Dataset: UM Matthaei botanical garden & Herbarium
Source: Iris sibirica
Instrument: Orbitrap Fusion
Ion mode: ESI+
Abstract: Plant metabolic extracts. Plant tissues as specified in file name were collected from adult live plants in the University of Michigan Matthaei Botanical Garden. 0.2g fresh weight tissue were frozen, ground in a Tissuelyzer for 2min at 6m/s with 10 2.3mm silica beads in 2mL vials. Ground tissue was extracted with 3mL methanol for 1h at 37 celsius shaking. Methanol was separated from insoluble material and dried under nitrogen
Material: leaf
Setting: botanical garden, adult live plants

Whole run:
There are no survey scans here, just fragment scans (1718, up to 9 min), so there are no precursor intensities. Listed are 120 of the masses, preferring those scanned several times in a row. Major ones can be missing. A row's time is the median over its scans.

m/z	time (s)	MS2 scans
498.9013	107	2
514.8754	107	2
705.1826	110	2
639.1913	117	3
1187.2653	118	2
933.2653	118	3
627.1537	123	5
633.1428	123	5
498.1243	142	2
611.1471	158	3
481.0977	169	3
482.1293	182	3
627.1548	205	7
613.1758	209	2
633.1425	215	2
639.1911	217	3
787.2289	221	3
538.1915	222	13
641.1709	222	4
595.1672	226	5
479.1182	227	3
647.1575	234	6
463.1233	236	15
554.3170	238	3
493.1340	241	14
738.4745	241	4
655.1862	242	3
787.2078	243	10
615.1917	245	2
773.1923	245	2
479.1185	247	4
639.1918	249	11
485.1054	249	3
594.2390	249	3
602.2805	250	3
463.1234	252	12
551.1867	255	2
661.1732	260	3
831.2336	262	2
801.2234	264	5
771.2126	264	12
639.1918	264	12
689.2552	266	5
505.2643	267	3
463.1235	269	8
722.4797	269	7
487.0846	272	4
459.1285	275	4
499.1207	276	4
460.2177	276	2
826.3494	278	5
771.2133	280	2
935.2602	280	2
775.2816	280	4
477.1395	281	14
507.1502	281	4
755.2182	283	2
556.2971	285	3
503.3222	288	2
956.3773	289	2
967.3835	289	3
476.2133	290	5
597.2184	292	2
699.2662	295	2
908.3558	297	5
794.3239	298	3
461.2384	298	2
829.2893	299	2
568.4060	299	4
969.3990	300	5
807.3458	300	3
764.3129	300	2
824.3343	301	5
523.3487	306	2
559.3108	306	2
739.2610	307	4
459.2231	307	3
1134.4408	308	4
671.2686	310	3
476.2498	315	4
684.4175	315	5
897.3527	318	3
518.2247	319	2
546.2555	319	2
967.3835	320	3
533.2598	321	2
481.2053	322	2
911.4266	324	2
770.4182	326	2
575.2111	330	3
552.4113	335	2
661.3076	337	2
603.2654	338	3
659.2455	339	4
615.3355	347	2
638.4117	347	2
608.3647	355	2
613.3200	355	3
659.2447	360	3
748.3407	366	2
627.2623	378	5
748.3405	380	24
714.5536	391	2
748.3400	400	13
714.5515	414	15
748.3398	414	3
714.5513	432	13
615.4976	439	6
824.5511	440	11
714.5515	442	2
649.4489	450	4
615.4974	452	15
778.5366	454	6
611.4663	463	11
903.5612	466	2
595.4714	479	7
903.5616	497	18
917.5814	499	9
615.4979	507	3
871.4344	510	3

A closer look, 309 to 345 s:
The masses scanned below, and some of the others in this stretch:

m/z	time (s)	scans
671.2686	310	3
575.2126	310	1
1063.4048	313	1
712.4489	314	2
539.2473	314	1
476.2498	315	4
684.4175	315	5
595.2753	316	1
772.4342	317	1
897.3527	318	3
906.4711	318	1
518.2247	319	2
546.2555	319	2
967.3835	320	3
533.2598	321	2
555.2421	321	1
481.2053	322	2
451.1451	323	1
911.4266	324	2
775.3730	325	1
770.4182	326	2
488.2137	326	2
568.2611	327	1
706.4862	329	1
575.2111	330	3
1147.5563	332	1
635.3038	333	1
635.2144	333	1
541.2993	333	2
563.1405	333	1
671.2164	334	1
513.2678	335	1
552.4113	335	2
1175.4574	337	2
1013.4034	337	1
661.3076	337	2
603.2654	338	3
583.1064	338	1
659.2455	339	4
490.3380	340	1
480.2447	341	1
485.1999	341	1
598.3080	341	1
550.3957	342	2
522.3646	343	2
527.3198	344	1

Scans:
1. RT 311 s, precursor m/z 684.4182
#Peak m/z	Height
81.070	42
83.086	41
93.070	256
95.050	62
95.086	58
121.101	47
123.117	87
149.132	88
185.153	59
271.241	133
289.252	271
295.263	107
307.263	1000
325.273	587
Assigned ions: 325.273 C20H37O3+, 307.263 C20H35O2+, 289.252 C20H33O+. Ion formula probably C32H62NO14+. (p = 0.59)

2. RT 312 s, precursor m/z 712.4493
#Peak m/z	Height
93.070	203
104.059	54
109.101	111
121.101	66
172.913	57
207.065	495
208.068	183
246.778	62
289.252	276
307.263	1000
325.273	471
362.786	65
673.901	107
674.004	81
By mass alone: 121.101 C9H13+, 109.101 C8H13+, 93.070 C7H9+.

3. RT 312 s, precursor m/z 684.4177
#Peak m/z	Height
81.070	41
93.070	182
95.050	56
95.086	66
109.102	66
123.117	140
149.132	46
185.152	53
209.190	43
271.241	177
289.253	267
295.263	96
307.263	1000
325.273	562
Peaks explained: 325.273 C20H37O3+, 307.263 C20H35O2+. Ion formula probably C32H62NO14+. (p = 0.59)

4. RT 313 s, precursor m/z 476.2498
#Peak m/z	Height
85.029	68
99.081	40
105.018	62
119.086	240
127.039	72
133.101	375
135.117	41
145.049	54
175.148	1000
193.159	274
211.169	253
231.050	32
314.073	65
Assigned product ions: 211.169 C13H23O2+, 193.159 C13H21O+, 175.148 C13H19+, 133.101 C10H13+, 127.039 C6H7O3+, 119.086 C9H11+. C22H38NO10+; most likely C22H34O10 as [M+NH4]+. No structure assigned. (p = 0.94).
Ranked candidates for C22H34O10 [M+NH4]+: CC1=CC(=O)CC(C)(C)C1CCC(C)OC1OC(COC(=O)CC(=O)O)C(O)C(O)C1O: 0.38; CC(=O)CCC1=C(C)CC(OC2OC(COC(=O)CC(=O)O)C(O)C(O)C2O)CC1(C)C (in silico): 0.04; other: 0.58

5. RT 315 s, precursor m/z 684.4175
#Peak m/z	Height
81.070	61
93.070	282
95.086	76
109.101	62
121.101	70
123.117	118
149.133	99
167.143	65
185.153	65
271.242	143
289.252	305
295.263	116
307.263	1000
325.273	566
Assigned ions: 325.273 C20H37O3+, 307.263 C20H35O2+. Ion formula probably C32H62NO14+. (p = 0.59)

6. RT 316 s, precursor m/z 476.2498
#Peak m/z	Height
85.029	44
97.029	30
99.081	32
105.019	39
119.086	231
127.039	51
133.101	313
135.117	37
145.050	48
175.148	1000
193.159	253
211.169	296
Fragments: 211.169 C13H23O2+, 175.148 C13H19+, 133.101 C10H13+. C22H38NO10+; most likely C22H34O10 as [M+NH4]+. No structure assigned. (p = 0.94).
Ranked candidates for C22H34O10 [M+NH4]+: CC1=CC(=O)CC(C)(C)C1CCC(C)OC1OC(COC(=O)CC(=O)O)C(O)C(O)C1O: 0.38; CC(=O)CCC1=C(C)CC(OC2OC(COC(=O)CC(=O)O)C(O)C(O)C2O)CC1(C)C (in silico): 0.04; other: 0.58

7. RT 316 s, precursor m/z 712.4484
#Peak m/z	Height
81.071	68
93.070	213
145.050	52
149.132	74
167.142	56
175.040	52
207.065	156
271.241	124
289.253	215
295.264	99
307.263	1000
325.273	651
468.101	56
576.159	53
Ranked ion formulas (unconfirmed): C34H66NO14+ 0.67. The first would be C34H62O14 as [M+NH4]+. Assuming C34H66NO14+: fragments: 325.273 C20H37O3+, 307.263 C20H35O2+, 289.253 C20H33O+, 271.241 C20H31+, 207.065 C11H11O4+, 93.070 C7H9+.

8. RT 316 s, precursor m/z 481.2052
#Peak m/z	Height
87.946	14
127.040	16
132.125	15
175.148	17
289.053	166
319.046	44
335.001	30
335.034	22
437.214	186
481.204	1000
C22H34NaO10+; most likely C22H34O10 as [M+Na]+. No structure assigned. A better scan would help confirm this. (p = 0.91).
Ranked candidates for C22H34O10 [M+Na]+: CC1=CC(=O)CC(C)(C)C1CCC(C)OC1OC(COC(=O)CC(=O)O)C(O)C(O)C1O: 0.15; other: 0.85

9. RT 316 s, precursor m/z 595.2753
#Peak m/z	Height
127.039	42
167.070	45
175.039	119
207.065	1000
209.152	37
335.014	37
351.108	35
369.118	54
Assigned ions: 207.065 C11H11O4+, 175.039 C10H7O3+. Composition C30H43O12+; not identified further. (p = 0.99)

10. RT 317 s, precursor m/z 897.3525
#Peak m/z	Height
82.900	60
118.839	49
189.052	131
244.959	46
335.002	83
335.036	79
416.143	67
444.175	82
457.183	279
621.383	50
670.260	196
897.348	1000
Fragments: 457.183 C23H30NaO8+, 189.052 C9H10NaO3+. C44H58NaO18+; most likely C44H58O18 as [M+Na]+. No structure assigned. (p = 0.76).
Ranked candidates for C44H58O18 [M+Na]+: COc1cc(C(O)C(CO)Oc2c(OC)cc(CC(CO)C(CO)Cc3cc(OC)c(OC(CO)C(O)c4cc(OC)c(O)c(OC)c4)c(OC)c3)cc2OC)cc(OC)c1O (in silico): 0.19; other: 0.81

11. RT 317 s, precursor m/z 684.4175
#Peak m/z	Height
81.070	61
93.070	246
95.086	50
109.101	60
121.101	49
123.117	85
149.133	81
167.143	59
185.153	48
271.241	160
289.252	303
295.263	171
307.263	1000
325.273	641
Ion formula probably C32H62NO14+. (p = 0.59)

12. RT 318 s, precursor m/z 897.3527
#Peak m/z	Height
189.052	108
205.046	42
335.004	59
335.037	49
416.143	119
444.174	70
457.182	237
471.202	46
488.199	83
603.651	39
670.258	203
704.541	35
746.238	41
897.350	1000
Fragment formulas: 471.202 C26H31O8+, 335.037 C13H12NaO9+, 189.052 C9H10NaO3+. C44H58NaO18+; most likely C44H58O18 as [M+Na]+. No structure assigned. (p = 0.78).
Ranked candidates for C44H58O18 [M+Na]+: COc1cc(C(O)C(CO)Oc2c(OC)cc(CC(CO)C(CO)Cc3cc(OC)c(OC(CO)C(O)c4cc(OC)c(O)c(OC)c4)c(OC)c3)cc2OC)cc(OC)c1O (in silico): 0.19; other: 0.81

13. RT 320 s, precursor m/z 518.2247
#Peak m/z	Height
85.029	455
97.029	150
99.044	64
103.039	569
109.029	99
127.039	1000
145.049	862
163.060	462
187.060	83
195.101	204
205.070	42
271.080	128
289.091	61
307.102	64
Peaks explained: 145.049 C6H9O4+, 127.039 C6H7O3+, 103.039 C4H7O3+. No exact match. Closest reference: 2-(hydroxymethyl)-6-[[3,4,5-trihydroxy-6-(4-prop-2-enylphenoxy)oxan-2-yl]methoxy]oxane-3,4,5-triol, C=CCc1ccc(OC2OC(COC3OC(CO)C(O)C(O)C3O)C(O)C(O)C2O)cc1 ([M+NH4]+ 476.2126), shifted by +42.0106 (+C2H2O). Ion C23H36NO12+, neutral C23H32O12. The link is tentative.

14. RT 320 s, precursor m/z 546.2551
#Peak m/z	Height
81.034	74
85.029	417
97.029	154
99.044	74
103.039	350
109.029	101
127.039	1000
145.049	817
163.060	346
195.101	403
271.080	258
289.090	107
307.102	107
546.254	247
Ion formula probably C25H40NO12+. This ion alone may not settle the call. (p = 0.69)

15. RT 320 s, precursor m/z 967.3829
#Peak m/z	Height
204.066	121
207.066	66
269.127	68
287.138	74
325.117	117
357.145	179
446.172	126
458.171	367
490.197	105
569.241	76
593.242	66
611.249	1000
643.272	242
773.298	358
Assigned product ions: 773.298 C34H49N2O18+, 458.171 C26H24N3O5+. C47H59N4O18+; most likely C47H58N4O18 as [M+H]+. No structure assigned. (p = 0.88).
Ranked candidates for C47H58N4O18 [M+H]+: C=CC1=C(C)C(=Cc2[nH]c(C3c4[nH]c(Cc5[nH]c(C=O)c(C)c5CCOC5OC(CO)C(O)C(O)C5O)c(C)c4C(=O)C3C(=O)OC)c(CCC(=O)OC3OC(CO)C(O)C(O)C3O)c2C)NC1=O (in silico): 0.16; other: 0.84

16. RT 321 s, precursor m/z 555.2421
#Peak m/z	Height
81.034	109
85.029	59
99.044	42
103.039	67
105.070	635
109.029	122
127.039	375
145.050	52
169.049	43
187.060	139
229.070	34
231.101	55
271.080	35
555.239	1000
Composition C25H40NaO12+; not identified further. This ion alone may not settle the call. (p = 0.94)

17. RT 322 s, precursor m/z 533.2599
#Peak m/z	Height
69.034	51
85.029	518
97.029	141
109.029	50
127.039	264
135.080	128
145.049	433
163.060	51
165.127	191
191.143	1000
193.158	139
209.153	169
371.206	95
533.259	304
Peaks explained: 191.143 C13H19O+, 85.029 C4H5O2+. Composition C25H41O12+; not identified further. (p = 0.98)

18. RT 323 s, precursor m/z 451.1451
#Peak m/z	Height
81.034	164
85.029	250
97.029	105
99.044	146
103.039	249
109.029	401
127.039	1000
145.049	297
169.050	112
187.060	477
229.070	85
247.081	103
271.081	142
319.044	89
Assigned product ions: 187.060 C8H11O5+, 145.049 C6H9O4+, 127.039 C6H7O3+, 109.029 C6H5O2+. Composition C18H27O13+; not identified further. (p = 1.00)

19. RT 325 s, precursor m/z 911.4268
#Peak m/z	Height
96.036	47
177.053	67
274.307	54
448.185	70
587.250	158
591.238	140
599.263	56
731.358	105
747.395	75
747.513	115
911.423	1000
Ion formula probably C43H68NaO19+. This ion alone may not settle the call.

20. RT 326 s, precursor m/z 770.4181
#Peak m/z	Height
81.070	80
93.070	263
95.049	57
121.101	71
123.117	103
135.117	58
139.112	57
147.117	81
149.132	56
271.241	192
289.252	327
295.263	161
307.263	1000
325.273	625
By mass alone: 147.117 C11H15+, 123.117 C9H15+, 121.101 C9H13+, 95.049 C6H7O+, 81.070 C6H9+.

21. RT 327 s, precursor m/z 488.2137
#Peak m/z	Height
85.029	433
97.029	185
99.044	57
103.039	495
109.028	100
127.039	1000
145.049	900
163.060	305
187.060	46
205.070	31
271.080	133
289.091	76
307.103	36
Fragments: 145.049 C6H9O4+, 127.039 C6H7O3+, 103.039 C4H7O3+, 85.029 C4H5O2+. Level 3: related to the [M+NH4]+ ion of 2-(hydroxymethyl)-6-[[3,4,5-trihydroxy-6-(4-prop-2-enylphenoxy)oxan-2-yl]methoxy]oxane-3,4,5-triol, C=CCc1ccc(OC2OC(COC3OC(CO)C(O)C(O)C3O)C(O)C(O)C2O)cc1, with +C (+12.0000 Da). Likely C22H30O11, observed as [M+NH4]+. The scaffold is a hypothesis.

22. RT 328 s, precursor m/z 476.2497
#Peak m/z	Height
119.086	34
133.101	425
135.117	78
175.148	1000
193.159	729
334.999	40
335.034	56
Assigned ions: 193.159 C13H21O+, 175.148 C13H19+, 135.117 C10H15+, 133.101 C10H13+. C22H38NO10+; most likely C22H34O10 as [M+NH4]+. No structure assigned. (p = 0.94).
Ranked candidates for C22H34O10 [M+NH4]+: CC1=CC(=O)CC(C)(C)C1CCC(C)OC1OC(COC(=O)CC(=O)O)C(O)C(O)C1O: 0.26; other: 0.74

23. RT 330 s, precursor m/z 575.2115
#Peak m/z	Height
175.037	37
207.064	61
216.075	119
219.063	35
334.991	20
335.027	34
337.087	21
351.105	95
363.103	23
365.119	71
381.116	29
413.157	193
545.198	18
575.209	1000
Fragments: 413.157 C21H26NaO7+, 351.105 C15H20NaO8+. C27H36NaO12+; most likely C27H36O12 as [M+Na]+. No structure assigned. (p = 0.92). Likely class: Lignan glycosides.
Ranked candidates for C27H36O12 [M+Na]+: C=CCc1cc(OC)c(OC(CO)C(O)c2ccc(OC3OC(CO)C(O)C(O)C3O)c(OC)c2)c(OC)c1 (in silico): 0.17; COCC=Cc1ccc(OC(CO)C(O)c2ccc(OC3OC(CO)C(O)C(O)C3O)c(OC)c2)c(OC)c1: 0.13; other: 0.70

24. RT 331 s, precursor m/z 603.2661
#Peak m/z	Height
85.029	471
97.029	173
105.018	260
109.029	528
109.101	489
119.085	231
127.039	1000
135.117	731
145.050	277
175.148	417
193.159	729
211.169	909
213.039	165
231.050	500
Peaks explained: 211.169 C13H23O2+, 193.159 C13H21O+, 135.117 C10H15+, 127.039 C6H7O3+. Composition C28H43O14+; not identified further. (p = 0.95)

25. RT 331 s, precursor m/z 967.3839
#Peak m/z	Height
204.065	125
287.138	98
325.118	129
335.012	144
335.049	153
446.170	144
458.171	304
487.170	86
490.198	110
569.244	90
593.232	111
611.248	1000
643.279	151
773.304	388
Losses from the precursor: C12H20O10 to 643.279. Fragments: 458.171 C26H24N3O5+, 446.170 C25H24N3O5+, 325.118 C18H17N2O4+, 204.065 C11H10NO3+. C47H59N4O18+; most likely C47H58N4O18 as [M+H]+. No structure assigned. (p = 0.86).
Ranked candidates for C47H58N4O18 [M+H]+: C=CC1=C(C)C(=Cc2[nH]c(C3c4[nH]c(Cc5[nH]c(C=O)c(C)c5CCOC5OC(CO)C(O)C(O)C5O)c(C)c4C(=O)C3C(=O)OC)c(CCC(=O)OC3OC(CO)C(O)C(O)C3O)c2C)NC1=O (in silico): 0.16; other: 0.84

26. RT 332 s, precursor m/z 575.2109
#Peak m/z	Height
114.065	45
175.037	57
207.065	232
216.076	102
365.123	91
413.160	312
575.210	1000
C27H36NaO12+; most likely C27H36O12 as [M+Na]+. No structure assigned. (p = 0.86). Likely class: Lignan glycosides. A better scan would help confirm this.
Ranked candidates for C27H36O12 [M+Na]+: C=CCc1cc(OC)c(OC(CO)C(O)c2ccc(OC3OC(CO)C(O)C(O)C3O)c(OC)c2)c(OC)c1 (in silico): 0.13; COCC=Cc1ccc(OC(CO)C(O)c2ccc(OC3OC(CO)C(O)C(O)C3O)c(OC)c2)c(OC)c1: 0.11; other: 0.76

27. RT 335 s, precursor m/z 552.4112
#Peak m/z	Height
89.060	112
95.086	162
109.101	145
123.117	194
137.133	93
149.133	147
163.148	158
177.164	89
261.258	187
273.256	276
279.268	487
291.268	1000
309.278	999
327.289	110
By mass alone: 163.148 C12H19+, 149.133 C11H17+, 123.117 C9H15+, 109.101 C8H13+, 95.086 C7H11+.

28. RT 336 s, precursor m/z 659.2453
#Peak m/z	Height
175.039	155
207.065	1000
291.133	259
Ranked ion formulas (unconfirmed): C32H39N2O13+ 0.10.

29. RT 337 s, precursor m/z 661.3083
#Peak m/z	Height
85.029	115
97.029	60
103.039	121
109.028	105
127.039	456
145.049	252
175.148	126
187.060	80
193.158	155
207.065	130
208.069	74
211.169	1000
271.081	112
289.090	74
Peaks explained: 211.169 C13H23O2+, 207.065 C11H11O4+, 193.158 C13H21O+, 175.148 C13H19+, 145.049 C6H9O4+, 127.039 C6H7O3+. Composition C31H49O15+; not identified further. (p = 0.97)

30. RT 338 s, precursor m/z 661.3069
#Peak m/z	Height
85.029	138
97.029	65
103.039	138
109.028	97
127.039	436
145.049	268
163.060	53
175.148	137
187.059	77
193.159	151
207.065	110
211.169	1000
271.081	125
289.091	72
Fragment formulas: 211.169 C13H23O2+, 193.159 C13H21O+, 145.049 C6H9O4+, 127.039 C6H7O3+. Composition C31H49O15+; not identified further. (p = 0.97)

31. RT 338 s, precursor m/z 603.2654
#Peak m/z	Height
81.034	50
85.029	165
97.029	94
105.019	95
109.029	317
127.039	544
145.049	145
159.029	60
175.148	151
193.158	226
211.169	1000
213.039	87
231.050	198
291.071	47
Assigned ions: 211.169 C13H23O2+, 127.039 C6H7O3+, 109.029 C6H5O2+. Composition C28H43O14+; not identified further. (p = 0.95)

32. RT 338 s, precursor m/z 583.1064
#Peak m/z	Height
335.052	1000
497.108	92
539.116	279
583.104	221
C26H24NaO14+; most likely C26H24O14 as [M+Na]+. No structure assigned. (p = 0.98)

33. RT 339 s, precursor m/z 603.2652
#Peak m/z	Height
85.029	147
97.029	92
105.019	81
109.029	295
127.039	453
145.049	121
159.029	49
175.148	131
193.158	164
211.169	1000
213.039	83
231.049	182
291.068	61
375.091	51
Ion formula probably C28H43O14+. This ion alone may not settle the call. (p = 0.74)

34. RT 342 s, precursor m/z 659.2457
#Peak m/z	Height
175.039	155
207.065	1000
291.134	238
Unknown.

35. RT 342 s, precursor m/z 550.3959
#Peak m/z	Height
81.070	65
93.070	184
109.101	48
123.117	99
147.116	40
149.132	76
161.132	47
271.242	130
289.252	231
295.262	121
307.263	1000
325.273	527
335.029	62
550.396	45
By mass alone: 149.132 C11H17+, 123.117 C9H15+, 93.070 C7H9+, 81.070 C6H9+.

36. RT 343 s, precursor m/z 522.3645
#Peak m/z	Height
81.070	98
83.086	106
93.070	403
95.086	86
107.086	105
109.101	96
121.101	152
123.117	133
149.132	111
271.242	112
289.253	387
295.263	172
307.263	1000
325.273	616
By mass alone: 149.132 C11H17+, 123.117 C9H15+, 121.101 C9H13+, 107.086 C8H11+, 93.070 C7H9+.

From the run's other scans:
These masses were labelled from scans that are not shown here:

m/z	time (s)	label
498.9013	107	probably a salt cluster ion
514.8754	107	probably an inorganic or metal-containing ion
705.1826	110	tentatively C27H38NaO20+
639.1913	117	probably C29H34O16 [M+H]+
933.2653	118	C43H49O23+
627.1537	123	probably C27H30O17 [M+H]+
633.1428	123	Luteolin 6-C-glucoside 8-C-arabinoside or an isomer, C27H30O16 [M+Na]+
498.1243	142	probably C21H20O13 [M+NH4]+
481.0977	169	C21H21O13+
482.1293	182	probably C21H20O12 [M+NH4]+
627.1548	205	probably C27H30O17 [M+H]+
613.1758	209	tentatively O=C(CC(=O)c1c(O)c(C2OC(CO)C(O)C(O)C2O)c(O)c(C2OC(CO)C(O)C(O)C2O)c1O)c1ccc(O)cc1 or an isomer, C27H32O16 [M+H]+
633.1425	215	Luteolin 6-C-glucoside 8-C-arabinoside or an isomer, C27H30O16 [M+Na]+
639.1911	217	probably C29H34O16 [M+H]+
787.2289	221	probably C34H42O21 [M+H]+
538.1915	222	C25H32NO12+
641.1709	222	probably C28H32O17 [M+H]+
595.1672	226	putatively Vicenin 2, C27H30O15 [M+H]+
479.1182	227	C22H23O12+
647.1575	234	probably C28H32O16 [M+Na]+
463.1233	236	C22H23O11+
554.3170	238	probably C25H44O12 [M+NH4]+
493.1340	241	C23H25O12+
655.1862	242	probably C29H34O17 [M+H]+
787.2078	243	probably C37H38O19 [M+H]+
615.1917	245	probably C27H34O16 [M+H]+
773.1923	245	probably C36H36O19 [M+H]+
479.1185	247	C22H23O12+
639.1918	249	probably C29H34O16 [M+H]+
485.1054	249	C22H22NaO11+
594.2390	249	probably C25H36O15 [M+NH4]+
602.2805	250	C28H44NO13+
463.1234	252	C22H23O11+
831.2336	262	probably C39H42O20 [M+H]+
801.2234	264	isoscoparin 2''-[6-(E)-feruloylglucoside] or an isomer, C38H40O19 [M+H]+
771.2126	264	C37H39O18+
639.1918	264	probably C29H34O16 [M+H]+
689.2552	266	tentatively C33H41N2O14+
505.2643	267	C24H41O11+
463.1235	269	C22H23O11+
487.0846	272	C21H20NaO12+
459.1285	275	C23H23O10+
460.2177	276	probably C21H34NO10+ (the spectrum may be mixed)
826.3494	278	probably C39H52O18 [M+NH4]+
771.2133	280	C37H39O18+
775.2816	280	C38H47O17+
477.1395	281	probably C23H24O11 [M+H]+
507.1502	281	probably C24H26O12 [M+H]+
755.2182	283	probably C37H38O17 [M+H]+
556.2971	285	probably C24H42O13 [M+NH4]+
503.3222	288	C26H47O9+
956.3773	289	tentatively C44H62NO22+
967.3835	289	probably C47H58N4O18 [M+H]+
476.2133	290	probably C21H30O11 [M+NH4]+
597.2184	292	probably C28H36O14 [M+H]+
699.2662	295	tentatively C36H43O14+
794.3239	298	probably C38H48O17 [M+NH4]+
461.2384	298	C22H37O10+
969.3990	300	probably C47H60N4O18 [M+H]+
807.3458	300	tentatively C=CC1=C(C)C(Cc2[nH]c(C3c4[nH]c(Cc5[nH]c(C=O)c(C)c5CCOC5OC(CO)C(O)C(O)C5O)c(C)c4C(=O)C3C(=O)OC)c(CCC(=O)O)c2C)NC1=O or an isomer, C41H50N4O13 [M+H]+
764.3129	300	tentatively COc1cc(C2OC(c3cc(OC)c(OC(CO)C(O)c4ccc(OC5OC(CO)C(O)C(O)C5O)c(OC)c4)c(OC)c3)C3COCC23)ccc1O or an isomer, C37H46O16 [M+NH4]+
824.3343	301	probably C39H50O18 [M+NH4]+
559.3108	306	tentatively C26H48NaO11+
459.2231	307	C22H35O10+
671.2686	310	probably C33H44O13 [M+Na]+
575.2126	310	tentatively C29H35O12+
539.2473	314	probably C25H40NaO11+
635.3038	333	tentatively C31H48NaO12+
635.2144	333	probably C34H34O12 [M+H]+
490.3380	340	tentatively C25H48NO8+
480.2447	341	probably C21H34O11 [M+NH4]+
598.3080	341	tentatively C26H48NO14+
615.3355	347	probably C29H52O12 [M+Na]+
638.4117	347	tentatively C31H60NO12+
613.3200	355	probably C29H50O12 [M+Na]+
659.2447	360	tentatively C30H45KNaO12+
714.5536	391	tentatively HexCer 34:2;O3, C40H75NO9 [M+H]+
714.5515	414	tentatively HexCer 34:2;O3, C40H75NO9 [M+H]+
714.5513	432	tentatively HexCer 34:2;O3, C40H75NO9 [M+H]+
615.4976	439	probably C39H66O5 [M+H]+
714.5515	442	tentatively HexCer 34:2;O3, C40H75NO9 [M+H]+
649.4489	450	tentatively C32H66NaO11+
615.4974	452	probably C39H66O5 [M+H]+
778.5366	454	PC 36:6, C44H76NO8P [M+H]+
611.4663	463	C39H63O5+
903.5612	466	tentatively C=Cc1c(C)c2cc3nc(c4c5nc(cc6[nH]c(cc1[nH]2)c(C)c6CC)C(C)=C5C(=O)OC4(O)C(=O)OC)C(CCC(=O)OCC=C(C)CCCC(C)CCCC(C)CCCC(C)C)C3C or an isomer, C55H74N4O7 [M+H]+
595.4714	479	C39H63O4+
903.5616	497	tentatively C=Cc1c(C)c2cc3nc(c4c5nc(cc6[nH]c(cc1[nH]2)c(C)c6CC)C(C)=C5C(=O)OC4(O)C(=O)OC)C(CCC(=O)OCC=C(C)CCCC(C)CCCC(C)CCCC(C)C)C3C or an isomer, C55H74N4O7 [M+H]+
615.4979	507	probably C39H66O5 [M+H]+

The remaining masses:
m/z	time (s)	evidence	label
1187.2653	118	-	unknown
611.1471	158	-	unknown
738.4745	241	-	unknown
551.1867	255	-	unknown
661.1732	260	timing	probably [M+Na]+ of the molecule that gives 639.1918 (C29H34O16)
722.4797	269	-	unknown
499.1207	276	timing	probably [M+Na]+ of the molecule that gives 477.1395 (C23H24O11)
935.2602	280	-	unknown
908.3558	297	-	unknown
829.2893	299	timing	probably [M+Na]+ of the molecule that gives 824.3343 (C39H50O18)
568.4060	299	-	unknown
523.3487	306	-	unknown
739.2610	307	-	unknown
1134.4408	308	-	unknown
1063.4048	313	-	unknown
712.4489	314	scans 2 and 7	unknown
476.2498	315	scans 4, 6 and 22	probably C22H34O10 [M+NH4]+
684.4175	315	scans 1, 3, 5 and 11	tentatively C32H62NO14+
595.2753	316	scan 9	C30H43O12+
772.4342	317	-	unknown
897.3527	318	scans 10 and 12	probably C44H58O18 [M+Na]+
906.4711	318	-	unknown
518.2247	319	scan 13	probably C23H32O12 [M+NH4]+
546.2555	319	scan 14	tentatively C25H40NO12+
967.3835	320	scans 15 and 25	probably C47H58N4O18 [M+H]+
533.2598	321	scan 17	C25H41O12+
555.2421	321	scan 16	probably C25H40NaO12+
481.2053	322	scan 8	probably C22H34O10 [M+Na]+
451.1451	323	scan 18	C18H27O13+
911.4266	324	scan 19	tentatively C43H68NaO19+
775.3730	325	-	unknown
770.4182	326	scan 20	unknown
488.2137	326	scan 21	probably C22H30O11 [M+NH4]+
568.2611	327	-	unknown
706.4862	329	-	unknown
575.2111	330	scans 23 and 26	probably C27H36O12 [M+Na]+
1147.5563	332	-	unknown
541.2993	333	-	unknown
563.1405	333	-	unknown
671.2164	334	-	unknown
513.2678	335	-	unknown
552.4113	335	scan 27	unknown
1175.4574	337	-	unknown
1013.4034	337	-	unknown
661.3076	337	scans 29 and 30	C31H49O15+
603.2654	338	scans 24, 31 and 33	C28H43O14+
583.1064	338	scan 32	probably C26H24O14 [M+Na]+
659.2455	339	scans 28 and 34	unknown
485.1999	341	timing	probably [M+Na]+ of the molecule that gives 480.2447 (C21H34O11)
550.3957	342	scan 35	unknown
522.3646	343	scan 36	unknown
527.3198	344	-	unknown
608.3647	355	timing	probably [M+NH4]+ of the molecule that gives 613.3200 (C29H50O12)
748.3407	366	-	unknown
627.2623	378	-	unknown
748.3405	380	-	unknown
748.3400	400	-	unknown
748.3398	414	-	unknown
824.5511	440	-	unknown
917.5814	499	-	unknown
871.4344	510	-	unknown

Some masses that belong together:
- At 264 s, 2 masses probably come from one molecule, C29H34O16: 639.1918 [M+H]+ and 661.1732 [M+Na]+.
- At 281 s, 2 masses probably come from one molecule, C23H24O11: 477.1395 [M+H]+ and 499.1207 [M+Na]+.
- At 301 s, 2 masses probably come from one molecule, C39H50O18: 824.3343 [M+NH4]+ and 829.2893 [M+Na]+.
- At 341 s, 2 masses probably come from one molecule, C21H34O11: 480.2447 [M+NH4]+ and 485.1999 [M+Na]+.
- At 355 s, 2 masses probably come from one molecule, C29H50O12: 613.3200 [M+Na]+ and 608.3647 [M+NH4]+.